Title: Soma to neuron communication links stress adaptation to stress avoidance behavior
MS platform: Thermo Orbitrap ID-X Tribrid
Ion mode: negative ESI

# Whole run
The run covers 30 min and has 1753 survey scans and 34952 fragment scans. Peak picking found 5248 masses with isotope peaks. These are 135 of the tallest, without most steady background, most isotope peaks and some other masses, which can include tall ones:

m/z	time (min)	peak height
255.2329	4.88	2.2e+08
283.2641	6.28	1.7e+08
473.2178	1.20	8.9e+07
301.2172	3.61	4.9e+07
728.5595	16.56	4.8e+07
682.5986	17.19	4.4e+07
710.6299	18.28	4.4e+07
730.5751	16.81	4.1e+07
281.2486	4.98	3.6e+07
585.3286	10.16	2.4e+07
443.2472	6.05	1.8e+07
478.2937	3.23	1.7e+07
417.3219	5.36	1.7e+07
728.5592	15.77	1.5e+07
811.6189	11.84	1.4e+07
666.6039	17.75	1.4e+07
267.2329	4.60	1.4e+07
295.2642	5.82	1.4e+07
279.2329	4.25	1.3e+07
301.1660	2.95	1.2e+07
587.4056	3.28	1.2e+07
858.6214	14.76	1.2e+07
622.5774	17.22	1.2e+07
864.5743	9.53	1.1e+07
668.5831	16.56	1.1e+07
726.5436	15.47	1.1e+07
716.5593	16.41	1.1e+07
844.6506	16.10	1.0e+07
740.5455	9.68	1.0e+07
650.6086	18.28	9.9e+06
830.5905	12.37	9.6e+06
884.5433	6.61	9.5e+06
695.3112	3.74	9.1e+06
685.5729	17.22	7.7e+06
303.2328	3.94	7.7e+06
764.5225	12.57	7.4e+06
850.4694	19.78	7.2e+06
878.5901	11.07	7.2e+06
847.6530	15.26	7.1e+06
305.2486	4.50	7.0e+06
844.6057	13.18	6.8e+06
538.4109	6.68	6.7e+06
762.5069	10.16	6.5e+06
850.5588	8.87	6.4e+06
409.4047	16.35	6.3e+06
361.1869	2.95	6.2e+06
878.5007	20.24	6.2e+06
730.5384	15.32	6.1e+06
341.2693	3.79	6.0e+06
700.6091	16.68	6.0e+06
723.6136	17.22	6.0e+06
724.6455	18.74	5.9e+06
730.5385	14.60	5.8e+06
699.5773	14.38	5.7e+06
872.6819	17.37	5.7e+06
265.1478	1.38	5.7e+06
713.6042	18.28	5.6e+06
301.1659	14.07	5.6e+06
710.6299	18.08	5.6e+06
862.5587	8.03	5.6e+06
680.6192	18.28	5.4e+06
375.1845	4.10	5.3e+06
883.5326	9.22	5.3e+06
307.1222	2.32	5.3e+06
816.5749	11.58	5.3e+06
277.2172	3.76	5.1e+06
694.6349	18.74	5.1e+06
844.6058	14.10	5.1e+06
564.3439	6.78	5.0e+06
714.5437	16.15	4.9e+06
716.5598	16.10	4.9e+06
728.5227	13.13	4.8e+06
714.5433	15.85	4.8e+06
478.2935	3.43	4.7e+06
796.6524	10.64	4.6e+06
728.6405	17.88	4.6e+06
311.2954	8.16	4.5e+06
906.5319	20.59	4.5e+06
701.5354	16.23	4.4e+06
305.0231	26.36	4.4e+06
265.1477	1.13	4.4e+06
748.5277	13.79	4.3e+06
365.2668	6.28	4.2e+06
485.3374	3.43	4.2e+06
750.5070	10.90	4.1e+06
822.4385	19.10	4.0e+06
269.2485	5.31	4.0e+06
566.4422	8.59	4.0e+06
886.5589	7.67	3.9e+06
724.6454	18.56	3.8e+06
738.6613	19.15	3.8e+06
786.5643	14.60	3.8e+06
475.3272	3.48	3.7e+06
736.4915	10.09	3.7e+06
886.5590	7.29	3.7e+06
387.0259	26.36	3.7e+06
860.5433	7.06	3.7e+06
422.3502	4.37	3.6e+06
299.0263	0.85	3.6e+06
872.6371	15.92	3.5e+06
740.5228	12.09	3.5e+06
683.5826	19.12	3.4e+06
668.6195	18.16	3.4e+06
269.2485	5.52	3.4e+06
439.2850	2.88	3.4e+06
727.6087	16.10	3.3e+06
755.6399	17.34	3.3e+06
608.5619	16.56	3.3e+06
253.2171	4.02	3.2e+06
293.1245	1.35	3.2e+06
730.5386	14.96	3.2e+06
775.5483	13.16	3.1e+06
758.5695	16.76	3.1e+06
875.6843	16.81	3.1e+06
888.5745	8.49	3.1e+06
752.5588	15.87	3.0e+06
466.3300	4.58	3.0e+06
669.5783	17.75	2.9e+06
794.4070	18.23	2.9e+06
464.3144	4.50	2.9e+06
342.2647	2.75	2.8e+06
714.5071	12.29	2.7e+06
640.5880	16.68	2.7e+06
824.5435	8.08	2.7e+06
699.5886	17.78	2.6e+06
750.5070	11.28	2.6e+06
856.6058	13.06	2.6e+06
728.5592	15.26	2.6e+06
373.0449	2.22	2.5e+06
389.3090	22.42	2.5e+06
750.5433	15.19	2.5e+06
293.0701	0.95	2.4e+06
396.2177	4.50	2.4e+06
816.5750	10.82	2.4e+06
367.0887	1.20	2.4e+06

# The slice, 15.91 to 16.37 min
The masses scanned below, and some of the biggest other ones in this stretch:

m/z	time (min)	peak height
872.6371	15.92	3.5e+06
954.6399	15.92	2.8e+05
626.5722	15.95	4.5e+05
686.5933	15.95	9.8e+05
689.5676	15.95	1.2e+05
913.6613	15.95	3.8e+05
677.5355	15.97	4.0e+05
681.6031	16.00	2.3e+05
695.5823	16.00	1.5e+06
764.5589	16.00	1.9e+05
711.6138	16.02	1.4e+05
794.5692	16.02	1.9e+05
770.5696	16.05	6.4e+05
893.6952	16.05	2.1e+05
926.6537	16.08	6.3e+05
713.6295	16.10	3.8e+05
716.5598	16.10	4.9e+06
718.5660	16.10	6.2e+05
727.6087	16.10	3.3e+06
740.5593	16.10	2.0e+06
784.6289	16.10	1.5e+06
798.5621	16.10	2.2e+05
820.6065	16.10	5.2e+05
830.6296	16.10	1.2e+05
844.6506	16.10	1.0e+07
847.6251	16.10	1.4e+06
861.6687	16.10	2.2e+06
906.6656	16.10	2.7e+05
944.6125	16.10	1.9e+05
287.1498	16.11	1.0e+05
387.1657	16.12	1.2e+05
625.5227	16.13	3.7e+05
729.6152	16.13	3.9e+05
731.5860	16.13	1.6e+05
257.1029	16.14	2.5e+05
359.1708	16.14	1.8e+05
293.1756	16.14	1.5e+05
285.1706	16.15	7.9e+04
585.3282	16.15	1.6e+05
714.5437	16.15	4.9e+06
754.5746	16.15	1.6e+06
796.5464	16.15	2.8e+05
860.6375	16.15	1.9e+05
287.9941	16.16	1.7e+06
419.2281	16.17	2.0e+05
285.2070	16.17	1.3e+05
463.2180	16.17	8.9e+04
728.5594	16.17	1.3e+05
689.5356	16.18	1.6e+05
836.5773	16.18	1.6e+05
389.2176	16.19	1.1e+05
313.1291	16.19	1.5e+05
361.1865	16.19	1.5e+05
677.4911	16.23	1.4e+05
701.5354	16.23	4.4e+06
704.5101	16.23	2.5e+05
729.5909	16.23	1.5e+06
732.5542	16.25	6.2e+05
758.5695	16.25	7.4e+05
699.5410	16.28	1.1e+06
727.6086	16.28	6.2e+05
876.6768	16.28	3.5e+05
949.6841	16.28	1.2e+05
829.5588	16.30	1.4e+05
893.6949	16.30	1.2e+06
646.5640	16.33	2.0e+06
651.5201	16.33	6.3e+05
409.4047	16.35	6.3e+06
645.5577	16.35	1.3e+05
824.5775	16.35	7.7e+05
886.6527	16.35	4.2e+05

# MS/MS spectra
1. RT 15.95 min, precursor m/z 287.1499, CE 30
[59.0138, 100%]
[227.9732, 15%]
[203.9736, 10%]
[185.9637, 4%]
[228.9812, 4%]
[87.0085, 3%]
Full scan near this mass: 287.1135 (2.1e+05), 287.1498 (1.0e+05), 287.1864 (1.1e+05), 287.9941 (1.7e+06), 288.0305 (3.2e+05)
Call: Tentative composition C14H23O6-. The spectrum may be mixed.
Peak assignments: 59.0138: C2H3O2-

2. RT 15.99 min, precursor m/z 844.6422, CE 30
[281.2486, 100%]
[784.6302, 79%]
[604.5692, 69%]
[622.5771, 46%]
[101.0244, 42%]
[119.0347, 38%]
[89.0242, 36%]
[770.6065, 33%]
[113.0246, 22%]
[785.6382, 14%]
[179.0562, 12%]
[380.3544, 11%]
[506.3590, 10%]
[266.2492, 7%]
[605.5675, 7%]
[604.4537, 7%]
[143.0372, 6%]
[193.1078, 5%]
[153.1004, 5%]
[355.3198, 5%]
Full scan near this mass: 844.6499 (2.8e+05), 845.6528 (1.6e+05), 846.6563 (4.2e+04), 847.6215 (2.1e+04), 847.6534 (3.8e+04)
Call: Tentative composition C47H91NO9P-.
Peak assignments: 770.6065: C44H85NO7P- (C3H6O2 lost); 622.5771: C39H76NO4-; 380.3544: C24H46NO2-; 281.2486: C18H33O2-; 266.2492: C17H32NO-; 193.1078: C8H17O5-; 179.0562: C6H11O6-; 119.0347: C4H7O4-; 113.0246: C5H5O3-; 101.0244: C4H5O3-; 89.0242: C3H5O3-

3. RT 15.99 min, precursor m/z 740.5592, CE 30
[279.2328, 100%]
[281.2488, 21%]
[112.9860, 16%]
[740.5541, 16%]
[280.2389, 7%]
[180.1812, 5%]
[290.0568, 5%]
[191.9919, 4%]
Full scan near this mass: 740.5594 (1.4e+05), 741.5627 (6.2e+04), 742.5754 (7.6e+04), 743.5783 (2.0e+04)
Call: Tentative composition C42H79NO7P-.
Peak assignments: 740.5541: precursor; 281.2488: C18H33O2-; 279.2328: C18H31O2-

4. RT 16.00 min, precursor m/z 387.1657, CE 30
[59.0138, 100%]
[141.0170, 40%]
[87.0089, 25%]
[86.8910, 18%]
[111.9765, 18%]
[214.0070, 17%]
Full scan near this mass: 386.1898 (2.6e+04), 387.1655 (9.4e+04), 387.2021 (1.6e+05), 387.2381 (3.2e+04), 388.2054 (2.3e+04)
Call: Ion formula C18H27O9-; adduct and structure open. This scan alone may not settle the call. The spectrum may be mixed.
Peak assignments: 87.0089: C3H3O3-; 59.0138: C2H3O2-

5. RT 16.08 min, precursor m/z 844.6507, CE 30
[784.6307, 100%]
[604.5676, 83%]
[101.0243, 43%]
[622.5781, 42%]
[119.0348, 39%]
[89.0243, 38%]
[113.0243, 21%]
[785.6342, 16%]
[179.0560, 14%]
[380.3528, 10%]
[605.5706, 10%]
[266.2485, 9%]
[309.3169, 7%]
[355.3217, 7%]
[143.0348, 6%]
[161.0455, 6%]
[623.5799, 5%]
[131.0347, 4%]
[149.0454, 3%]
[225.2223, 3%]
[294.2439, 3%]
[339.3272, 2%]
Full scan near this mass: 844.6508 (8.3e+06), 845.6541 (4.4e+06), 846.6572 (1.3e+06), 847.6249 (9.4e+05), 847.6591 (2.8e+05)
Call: C47H90NO11-; most likely C45H87NO9 as [M+CH3COO]-. No structure assigned.
Peak assignments: 784.6307: C45H86NO9- (C2H4O2 lost); 622.5781: C39H76NO4-; 604.5676: C39H74NO3-; 380.3528: C24H46NO2-; 355.3217: C22H43O3-; 309.3169: C21H41O-; 266.2485: C17H32NO-; 179.0560: C6H11O6-; 161.0455: C6H9O5-; 143.0348: C6H7O4-; 119.0348: C4H7O4-; 113.0243: C5H5O3-; 101.0243: C4H5O3-; 89.0243: C3H5O3-

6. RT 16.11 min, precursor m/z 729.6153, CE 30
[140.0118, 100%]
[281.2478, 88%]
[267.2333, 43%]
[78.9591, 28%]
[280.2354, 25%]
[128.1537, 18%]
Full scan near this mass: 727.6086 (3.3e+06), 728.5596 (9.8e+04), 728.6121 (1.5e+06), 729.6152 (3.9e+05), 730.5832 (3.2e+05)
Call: Precursor ion composition C43H86O6P-; no structure assigned.
Peak assignments: 281.2478: C18H33O2-; 267.2333: C17H31O2-; 78.9591: O3P-

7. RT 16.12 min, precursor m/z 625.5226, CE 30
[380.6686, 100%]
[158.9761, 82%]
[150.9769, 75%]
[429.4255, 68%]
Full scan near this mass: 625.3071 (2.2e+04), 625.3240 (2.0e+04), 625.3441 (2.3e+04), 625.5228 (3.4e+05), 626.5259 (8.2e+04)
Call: Likely inorganic or metal-containing ion.

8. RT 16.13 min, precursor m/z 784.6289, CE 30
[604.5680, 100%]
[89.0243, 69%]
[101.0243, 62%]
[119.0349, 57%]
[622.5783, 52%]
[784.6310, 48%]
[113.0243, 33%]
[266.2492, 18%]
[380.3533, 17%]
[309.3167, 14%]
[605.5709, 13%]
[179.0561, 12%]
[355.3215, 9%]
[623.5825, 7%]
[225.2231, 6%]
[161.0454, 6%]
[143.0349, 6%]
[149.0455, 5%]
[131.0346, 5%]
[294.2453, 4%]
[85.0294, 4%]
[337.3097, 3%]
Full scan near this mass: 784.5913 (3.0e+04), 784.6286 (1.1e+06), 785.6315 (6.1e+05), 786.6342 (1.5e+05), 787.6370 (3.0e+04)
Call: Appears at about the same time as scan 5, and the two masses fit one molecule, C45H87NO9, as [M+CH3COO]- there and [M-H]- here. [M-H]- of HexCer 39:1;O3, C45H87NO9.
Peak assignments: 784.6310: precursor; 622.5783: C39H76NO4- (C6H10O5 lost); 604.5680: C39H74NO3- (C6H12O6 lost); 380.3533: C24H46NO2-; 355.3215: C22H43O3-; 309.3167: C21H41O-; 266.2492: C17H32NO-; 225.2231: C15H29O-; 179.0561: C6H11O6-; 161.0454: C6H9O5-; 149.0455: C5H9O5-; 143.0349: C6H7O4-; 131.0346: C5H7O4-; 119.0349: C4H7O4-; 113.0243: C5H5O3-; 101.0243: C4H5O3-; 89.0243: C3H5O3-

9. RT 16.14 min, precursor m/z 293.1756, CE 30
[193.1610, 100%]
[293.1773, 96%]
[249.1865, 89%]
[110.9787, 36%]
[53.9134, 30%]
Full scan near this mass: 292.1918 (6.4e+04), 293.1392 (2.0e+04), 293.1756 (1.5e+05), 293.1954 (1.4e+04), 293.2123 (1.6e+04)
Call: C17H25O4-; most likely C17H26O4 as [M-H]-. No structure assigned.

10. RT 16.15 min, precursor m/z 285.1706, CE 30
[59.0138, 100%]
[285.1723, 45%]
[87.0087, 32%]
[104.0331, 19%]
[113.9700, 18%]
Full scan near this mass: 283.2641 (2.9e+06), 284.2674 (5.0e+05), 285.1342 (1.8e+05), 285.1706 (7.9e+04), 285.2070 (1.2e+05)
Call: Tentative composition C15H25O5-. The spectrum may be mixed.
Peak assignments: 285.1723: precursor; 87.0087: C3H3O3- (C12H22O2 lost); 59.0138: C2H3O2-

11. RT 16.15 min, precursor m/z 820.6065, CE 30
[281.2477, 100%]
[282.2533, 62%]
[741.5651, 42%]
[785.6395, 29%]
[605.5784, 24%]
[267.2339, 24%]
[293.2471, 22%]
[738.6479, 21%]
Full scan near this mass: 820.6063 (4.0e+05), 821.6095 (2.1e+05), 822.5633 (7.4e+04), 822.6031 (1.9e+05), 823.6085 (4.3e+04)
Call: Elutes with scan 8, and the two masses fit one molecule, C45H87NO9, as [M-H]- there and [M+Cl]- here. Probably HexCer 39:1;O3, C45H87NO9, as [M+Cl]-. Another ion of the same compound would help confirm this.
Peak assignments: 741.5651: C40H82ClO9- (C5H5N lost); 605.5784: C41H78Cl-; 281.2477: C18H33O2-

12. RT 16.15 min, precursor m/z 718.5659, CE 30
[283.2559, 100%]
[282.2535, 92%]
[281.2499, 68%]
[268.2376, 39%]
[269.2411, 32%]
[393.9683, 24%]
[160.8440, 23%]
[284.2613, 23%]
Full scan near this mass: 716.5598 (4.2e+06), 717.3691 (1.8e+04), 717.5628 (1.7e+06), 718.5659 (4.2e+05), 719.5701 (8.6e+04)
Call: Ion formula C40H79NO7P-; adduct and structure open. What was isolated is the M+2 isotope of that ion.

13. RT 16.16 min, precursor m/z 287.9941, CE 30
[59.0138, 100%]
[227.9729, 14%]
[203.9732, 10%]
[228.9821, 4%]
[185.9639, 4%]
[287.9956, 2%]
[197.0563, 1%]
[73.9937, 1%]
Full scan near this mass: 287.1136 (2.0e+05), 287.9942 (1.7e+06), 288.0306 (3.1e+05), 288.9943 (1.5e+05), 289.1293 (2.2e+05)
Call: Mass differences fit C2H4O2 to 227.9729. Formula candidates: C8H8N3O5P2-, score 0.63. If right, neutral C8H9N3O5P2, [M-H]-. Under C8H8N3O5P2-: assigned product ions: 227.9729 C6H4N3O3P2-, 203.9732 C4H4N3O3P2-, 59.0138 C2H3O2-.

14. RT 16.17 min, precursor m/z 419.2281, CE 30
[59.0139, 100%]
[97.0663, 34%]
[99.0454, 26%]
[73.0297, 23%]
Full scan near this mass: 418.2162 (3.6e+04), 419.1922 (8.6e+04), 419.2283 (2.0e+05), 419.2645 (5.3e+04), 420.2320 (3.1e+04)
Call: Ion formula C20H35O9-; adduct and structure open.
Peak assignments: 99.0454: C5H7O2-; 97.0663: C6H9O-; 73.0297: C3H5O2-; 59.0139: C2H3O2-

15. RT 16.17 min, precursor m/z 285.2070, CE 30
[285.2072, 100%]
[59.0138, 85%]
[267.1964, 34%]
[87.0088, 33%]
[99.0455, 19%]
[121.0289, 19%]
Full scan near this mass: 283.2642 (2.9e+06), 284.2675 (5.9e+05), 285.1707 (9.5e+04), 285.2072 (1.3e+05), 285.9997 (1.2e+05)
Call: Ion formula C16H29O4-; adduct and structure open.
Peak assignments: 285.2072: precursor; 267.1964: C16H27O3- (H2O lost); 121.0289: C7H5O2-; 99.0455: C5H7O2- (C11H22O2 lost); 87.0088: C3H3O3- (C13H26O lost); 59.0138: C2H3O2-

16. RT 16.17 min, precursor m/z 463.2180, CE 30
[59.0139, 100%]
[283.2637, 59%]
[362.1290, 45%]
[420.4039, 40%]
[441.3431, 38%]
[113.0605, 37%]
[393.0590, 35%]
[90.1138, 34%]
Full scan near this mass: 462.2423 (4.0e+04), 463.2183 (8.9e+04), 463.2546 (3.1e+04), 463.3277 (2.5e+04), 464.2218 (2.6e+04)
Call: Ion formula C21H35O11-; adduct and structure open. Another ion of the same compound would help confirm this.
Peak assignments: 113.0605: C6H9O2-; 59.0139: C2H3O2-

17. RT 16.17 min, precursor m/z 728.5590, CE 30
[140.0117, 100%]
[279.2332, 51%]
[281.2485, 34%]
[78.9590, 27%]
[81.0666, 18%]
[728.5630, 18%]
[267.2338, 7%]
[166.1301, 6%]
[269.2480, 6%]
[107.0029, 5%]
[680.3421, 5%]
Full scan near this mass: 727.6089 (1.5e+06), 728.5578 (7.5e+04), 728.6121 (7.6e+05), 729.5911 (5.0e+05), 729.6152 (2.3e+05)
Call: A weak lead: PE O-36:2, C41H80NO7P, [M-H]-. The spectrum may be mixed.
Peak assignments: 728.5630: precursor; 281.2485: C18H33O2-; 279.2332: C18H31O2-; 269.2480: C17H33O2-; 267.2338: C17H31O2-; 140.0117: C2H7NO4P-; 78.9590: O3P-

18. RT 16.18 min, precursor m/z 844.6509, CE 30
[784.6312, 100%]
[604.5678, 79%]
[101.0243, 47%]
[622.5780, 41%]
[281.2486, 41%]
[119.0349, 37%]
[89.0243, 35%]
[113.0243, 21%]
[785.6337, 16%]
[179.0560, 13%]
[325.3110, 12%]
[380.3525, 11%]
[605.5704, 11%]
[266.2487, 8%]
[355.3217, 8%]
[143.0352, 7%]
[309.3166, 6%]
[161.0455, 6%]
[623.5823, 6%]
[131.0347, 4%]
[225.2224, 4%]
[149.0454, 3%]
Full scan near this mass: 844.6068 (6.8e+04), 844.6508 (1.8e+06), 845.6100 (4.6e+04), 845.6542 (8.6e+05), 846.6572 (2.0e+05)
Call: C47H90NO11-; most likely C45H87NO9 as [M+CH3COO]-. No structure assigned.
Peak assignments: 784.6312: C45H86NO9- (C2H4O2 lost); 622.5780: C39H76NO4-; 604.5678: C39H74NO3-; 380.3525: C24H46NO2-; 355.3217: C22H43O3-; 325.3110: C21H41O2-; 309.3166: C21H41O-; 281.2486: C18H33O2-; 266.2487: C17H32NO-; 179.0560: C6H11O6-; 161.0455: C6H9O5-; 143.0352: C6H7O4-; 119.0349: C4H7O4-; 113.0243: C5H5O3-; 101.0243: C4H5O3-; 89.0243: C3H5O3-

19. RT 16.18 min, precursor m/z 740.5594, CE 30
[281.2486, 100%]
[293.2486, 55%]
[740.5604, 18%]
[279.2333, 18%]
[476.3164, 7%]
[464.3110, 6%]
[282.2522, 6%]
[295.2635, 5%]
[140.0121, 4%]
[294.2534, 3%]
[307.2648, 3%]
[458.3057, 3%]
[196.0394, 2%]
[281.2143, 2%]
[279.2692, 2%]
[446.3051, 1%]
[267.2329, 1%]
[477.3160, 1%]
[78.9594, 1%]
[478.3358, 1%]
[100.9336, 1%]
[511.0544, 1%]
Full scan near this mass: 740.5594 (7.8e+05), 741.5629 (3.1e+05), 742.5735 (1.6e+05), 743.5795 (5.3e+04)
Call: Ion formula C42H79NO7P-; adduct and structure open. Class: Glycerophospholipids.
Peak assignments: 740.5604: precursor; 295.2635: C19H35O2-; 293.2486: C19H33O2-; 281.2486: C18H33O2-; 279.2333: C18H31O2-

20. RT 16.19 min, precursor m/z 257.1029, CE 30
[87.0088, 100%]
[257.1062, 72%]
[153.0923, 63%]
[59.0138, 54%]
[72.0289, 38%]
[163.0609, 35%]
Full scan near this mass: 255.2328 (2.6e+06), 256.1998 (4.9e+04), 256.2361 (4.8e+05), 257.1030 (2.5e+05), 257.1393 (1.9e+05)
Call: Ion formula C12H17O6-; adduct and structure open.
Peak assignments: 163.0609: C6H11O5- (C6H6O lost); 153.0923: C9H13O2- (C3H4O4 lost); 87.0088: C3H3O3- (C9H14O3 lost); 59.0138: C2H3O2- (C10H14O4 lost)

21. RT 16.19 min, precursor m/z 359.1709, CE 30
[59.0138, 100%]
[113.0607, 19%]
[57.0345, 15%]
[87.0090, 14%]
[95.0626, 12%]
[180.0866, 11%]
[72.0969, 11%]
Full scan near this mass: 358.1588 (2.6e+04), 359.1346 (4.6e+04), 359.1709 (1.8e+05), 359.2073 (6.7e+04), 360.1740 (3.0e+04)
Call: Ion formula C17H27O8-; adduct and structure open.
Peak assignments: 113.0607: C6H9O2-; 87.0090: C3H3O3-; 59.0138: C2H3O2-; 57.0345: C3H5O-

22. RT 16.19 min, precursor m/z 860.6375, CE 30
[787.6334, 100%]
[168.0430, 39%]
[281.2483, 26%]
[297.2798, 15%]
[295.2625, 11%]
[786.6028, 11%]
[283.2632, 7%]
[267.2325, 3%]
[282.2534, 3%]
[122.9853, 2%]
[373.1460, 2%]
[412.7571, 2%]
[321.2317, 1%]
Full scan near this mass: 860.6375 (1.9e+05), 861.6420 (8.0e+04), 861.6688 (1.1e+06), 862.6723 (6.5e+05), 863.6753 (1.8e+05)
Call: phosphatidylcholine; PC 37:1; C45H88NO8P; [M+CH3COO]-.
Peak assignments: 786.6028: C44H85NO8P- (C3H6O2 lost); 297.2798: C19H37O2-; 283.2632: C18H35O2-; 281.2483: C18H33O2-; 168.0430: C4H11NO4P-

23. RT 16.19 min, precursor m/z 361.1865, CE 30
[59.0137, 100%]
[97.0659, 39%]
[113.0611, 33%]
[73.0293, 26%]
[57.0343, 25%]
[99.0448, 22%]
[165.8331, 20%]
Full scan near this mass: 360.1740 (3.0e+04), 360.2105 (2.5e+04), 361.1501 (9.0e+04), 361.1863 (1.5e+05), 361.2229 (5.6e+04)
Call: Ion formula C17H29O8-; adduct and structure open.
Peak assignments: 113.0611: C6H9O2-; 99.0448: C5H7O2-; 97.0659: C6H9O-; 73.0293: C3H5O2-; 59.0137: C2H3O2-; 57.0343: C3H5O-

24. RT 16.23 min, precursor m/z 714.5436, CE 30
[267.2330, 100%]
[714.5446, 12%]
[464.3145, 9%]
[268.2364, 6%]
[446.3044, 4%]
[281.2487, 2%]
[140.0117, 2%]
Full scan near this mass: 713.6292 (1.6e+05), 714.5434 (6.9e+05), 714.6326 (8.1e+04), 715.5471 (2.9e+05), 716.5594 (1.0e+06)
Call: C40H77NO7P-; most likely C40H78NO7P as [M-H]-. No structure assigned. Class: Glycerophospholipids.
Peak assignments: 714.5446: precursor; 464.3145: C23H47NO6P-; 267.2330: C17H31O2-

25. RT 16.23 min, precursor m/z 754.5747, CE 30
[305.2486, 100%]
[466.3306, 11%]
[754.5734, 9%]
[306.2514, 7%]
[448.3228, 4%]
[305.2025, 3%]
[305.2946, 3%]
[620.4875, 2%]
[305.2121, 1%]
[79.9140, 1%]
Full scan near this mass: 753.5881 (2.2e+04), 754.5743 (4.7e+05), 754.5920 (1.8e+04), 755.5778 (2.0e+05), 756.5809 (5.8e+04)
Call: C43H81NO7P-; most likely C43H82NO7P as [M-H]-. No structure assigned. Class: Glycerophospholipids.
Peak assignments: 754.5734: precursor; 466.3306: C23H49NO6P-; 305.2486: C20H33O2-

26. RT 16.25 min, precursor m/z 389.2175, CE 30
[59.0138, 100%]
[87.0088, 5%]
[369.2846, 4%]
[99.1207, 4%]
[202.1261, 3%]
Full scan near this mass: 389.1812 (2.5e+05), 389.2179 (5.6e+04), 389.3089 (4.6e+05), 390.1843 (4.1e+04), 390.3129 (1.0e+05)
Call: Ion formula C19H33O8-; adduct and structure open.
Peak assignments: 87.0088: C3H3O3-; 59.0138: C2H3O2-

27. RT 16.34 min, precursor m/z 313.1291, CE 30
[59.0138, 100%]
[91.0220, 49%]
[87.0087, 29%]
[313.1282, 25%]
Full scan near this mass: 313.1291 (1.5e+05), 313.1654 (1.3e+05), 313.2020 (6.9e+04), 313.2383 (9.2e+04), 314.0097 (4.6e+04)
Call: Ion formula C15H21O7-; adduct and structure open. Another ion of the same compound would help confirm this.
Peak assignments: 313.1282: precursor; 87.0087: C3H3O3-; 59.0138: C2H3O2-

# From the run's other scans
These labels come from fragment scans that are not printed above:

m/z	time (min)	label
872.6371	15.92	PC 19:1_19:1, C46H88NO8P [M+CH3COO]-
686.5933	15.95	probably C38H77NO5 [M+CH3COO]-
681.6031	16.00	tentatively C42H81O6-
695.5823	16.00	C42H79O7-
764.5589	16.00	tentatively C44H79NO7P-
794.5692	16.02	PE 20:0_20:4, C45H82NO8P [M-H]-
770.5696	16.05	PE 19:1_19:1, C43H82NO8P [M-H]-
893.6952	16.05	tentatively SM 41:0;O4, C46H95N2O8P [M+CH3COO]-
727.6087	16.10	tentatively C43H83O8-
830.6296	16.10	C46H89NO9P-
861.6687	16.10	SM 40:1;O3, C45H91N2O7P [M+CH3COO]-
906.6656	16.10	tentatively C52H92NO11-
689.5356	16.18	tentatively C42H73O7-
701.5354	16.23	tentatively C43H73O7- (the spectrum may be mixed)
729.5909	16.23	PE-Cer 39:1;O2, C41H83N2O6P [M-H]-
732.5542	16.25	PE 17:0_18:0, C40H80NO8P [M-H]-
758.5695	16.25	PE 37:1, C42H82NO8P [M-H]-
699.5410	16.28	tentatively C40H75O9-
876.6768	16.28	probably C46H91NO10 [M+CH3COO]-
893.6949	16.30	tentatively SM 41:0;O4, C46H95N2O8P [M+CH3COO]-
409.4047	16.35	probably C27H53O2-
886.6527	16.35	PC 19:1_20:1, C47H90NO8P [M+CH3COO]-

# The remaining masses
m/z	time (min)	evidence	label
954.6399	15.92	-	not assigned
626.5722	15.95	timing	probably [M-H]- of the molecule that gives 686.5933 (C38H77NO5)
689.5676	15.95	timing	probably [M+NO3]- of the molecule that gives 686.5933 (C38H77NO5)
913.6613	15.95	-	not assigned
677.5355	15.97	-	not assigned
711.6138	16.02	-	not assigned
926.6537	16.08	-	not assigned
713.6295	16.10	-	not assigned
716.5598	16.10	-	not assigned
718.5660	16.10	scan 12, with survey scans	probably an isotope peak of 716.5598
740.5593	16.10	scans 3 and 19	tentatively C42H79NO7P-
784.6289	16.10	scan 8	HexCer 39:1;O3, C45H87NO9 [M-H]-
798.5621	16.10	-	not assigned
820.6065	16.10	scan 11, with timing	probably [M+Cl]- of the molecule that gives 784.6289 (HexCer 39:1;O3)
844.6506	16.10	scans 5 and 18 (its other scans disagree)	probably C45H87NO9 [M+CH3COO]-
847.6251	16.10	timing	probably [M+NO3]- of the molecule that gives 784.6289 (HexCer 39:1;O3)
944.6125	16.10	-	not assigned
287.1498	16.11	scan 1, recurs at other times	tentatively C14H23O6- (the spectrum may be mixed) (perhaps background, or a peak's tail)
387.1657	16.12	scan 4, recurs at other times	probably C18H27O9- (the spectrum may be mixed) (perhaps background, or a peak's tail)
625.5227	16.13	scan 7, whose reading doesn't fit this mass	not assigned
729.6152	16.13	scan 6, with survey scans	probably an isotope peak of 727.6087, and not the ion that its scan alone suggests
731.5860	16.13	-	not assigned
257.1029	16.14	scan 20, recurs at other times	C12H17O6- (perhaps background, or a peak's tail)
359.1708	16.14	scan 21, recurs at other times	C17H27O8- (perhaps background, or a peak's tail)
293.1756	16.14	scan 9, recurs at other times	probably C17H26O4 [M-H]- (perhaps background, or a peak's tail)
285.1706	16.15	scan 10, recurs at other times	tentatively C15H25O5- (the spectrum may be mixed) (perhaps background, or a peak's tail)
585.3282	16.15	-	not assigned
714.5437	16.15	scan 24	probably C40H78NO7P [M-H]-
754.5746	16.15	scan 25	probably C43H82NO7P [M-H]-
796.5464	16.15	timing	probably [M-H+CH3COONa]- of the molecule that gives 714.5437 (C40H78NO7P)
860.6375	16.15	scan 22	PC 37:1, C45H88NO8P [M+CH3COO]-
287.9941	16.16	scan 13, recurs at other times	not assigned (perhaps background, or a peak's tail)
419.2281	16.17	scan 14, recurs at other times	C20H35O9- (perhaps background, or a peak's tail)
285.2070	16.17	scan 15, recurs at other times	C16H29O4- (perhaps background, or a peak's tail)
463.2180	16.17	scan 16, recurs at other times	probably C21H35O11- (perhaps background, or a peak's tail)
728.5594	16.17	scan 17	tentatively PE O-36:2, C41H80NO7P [M-H]- (the spectrum may be mixed)
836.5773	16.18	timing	probably [M-H+CH3COONa]- of the molecule that gives 754.5746 (C43H82NO7P)
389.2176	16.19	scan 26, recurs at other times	C19H33O8- (perhaps background, or a peak's tail)
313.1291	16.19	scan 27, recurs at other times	probably C15H21O7- (perhaps background, or a peak's tail)
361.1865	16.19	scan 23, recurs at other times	C17H29O8- (perhaps background, or a peak's tail)
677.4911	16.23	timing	probably [M+Cl]- of the molecule that gives 701.5354 (tentatively C41H70O5)
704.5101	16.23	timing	probably [M+NO3]- of the molecule that gives 701.5354 (tentatively C41H70O5)
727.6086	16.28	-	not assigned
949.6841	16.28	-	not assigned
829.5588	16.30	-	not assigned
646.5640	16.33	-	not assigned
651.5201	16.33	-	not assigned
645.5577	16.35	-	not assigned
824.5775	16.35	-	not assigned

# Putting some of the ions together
- At 15.95 min, 3 masses probably come from one molecule, C38H77NO5: 686.5933 [M+CH3COO]-, 626.5722 [M-H]- and 689.5676 [M+NO3]-.
- At 16.10 min, 3 masses probably come from one molecule, HexCer 39:1;O3 (C45H87NO9): 784.6289 [M-H]-, 820.6065 [M+Cl]- and 847.6251 [M+NO3]-.
- At 16.15 min, 2 masses probably come from one molecule, C40H78NO7P: 714.5437 [M-H]- and 796.5464 [M-H+CH3COONa]-.
- At 16.15 min, 2 masses probably come from one molecule, C43H82NO7P: 754.5746 [M-H]- and 836.5773 [M-H+CH3COONa]-.
- At 16.23 min, 3 masses probably come from one molecule, C41H70O5: 701.5354 [M+CH3COO]-, 677.4911 [M+Cl]- and 704.5101 [M+NO3]-.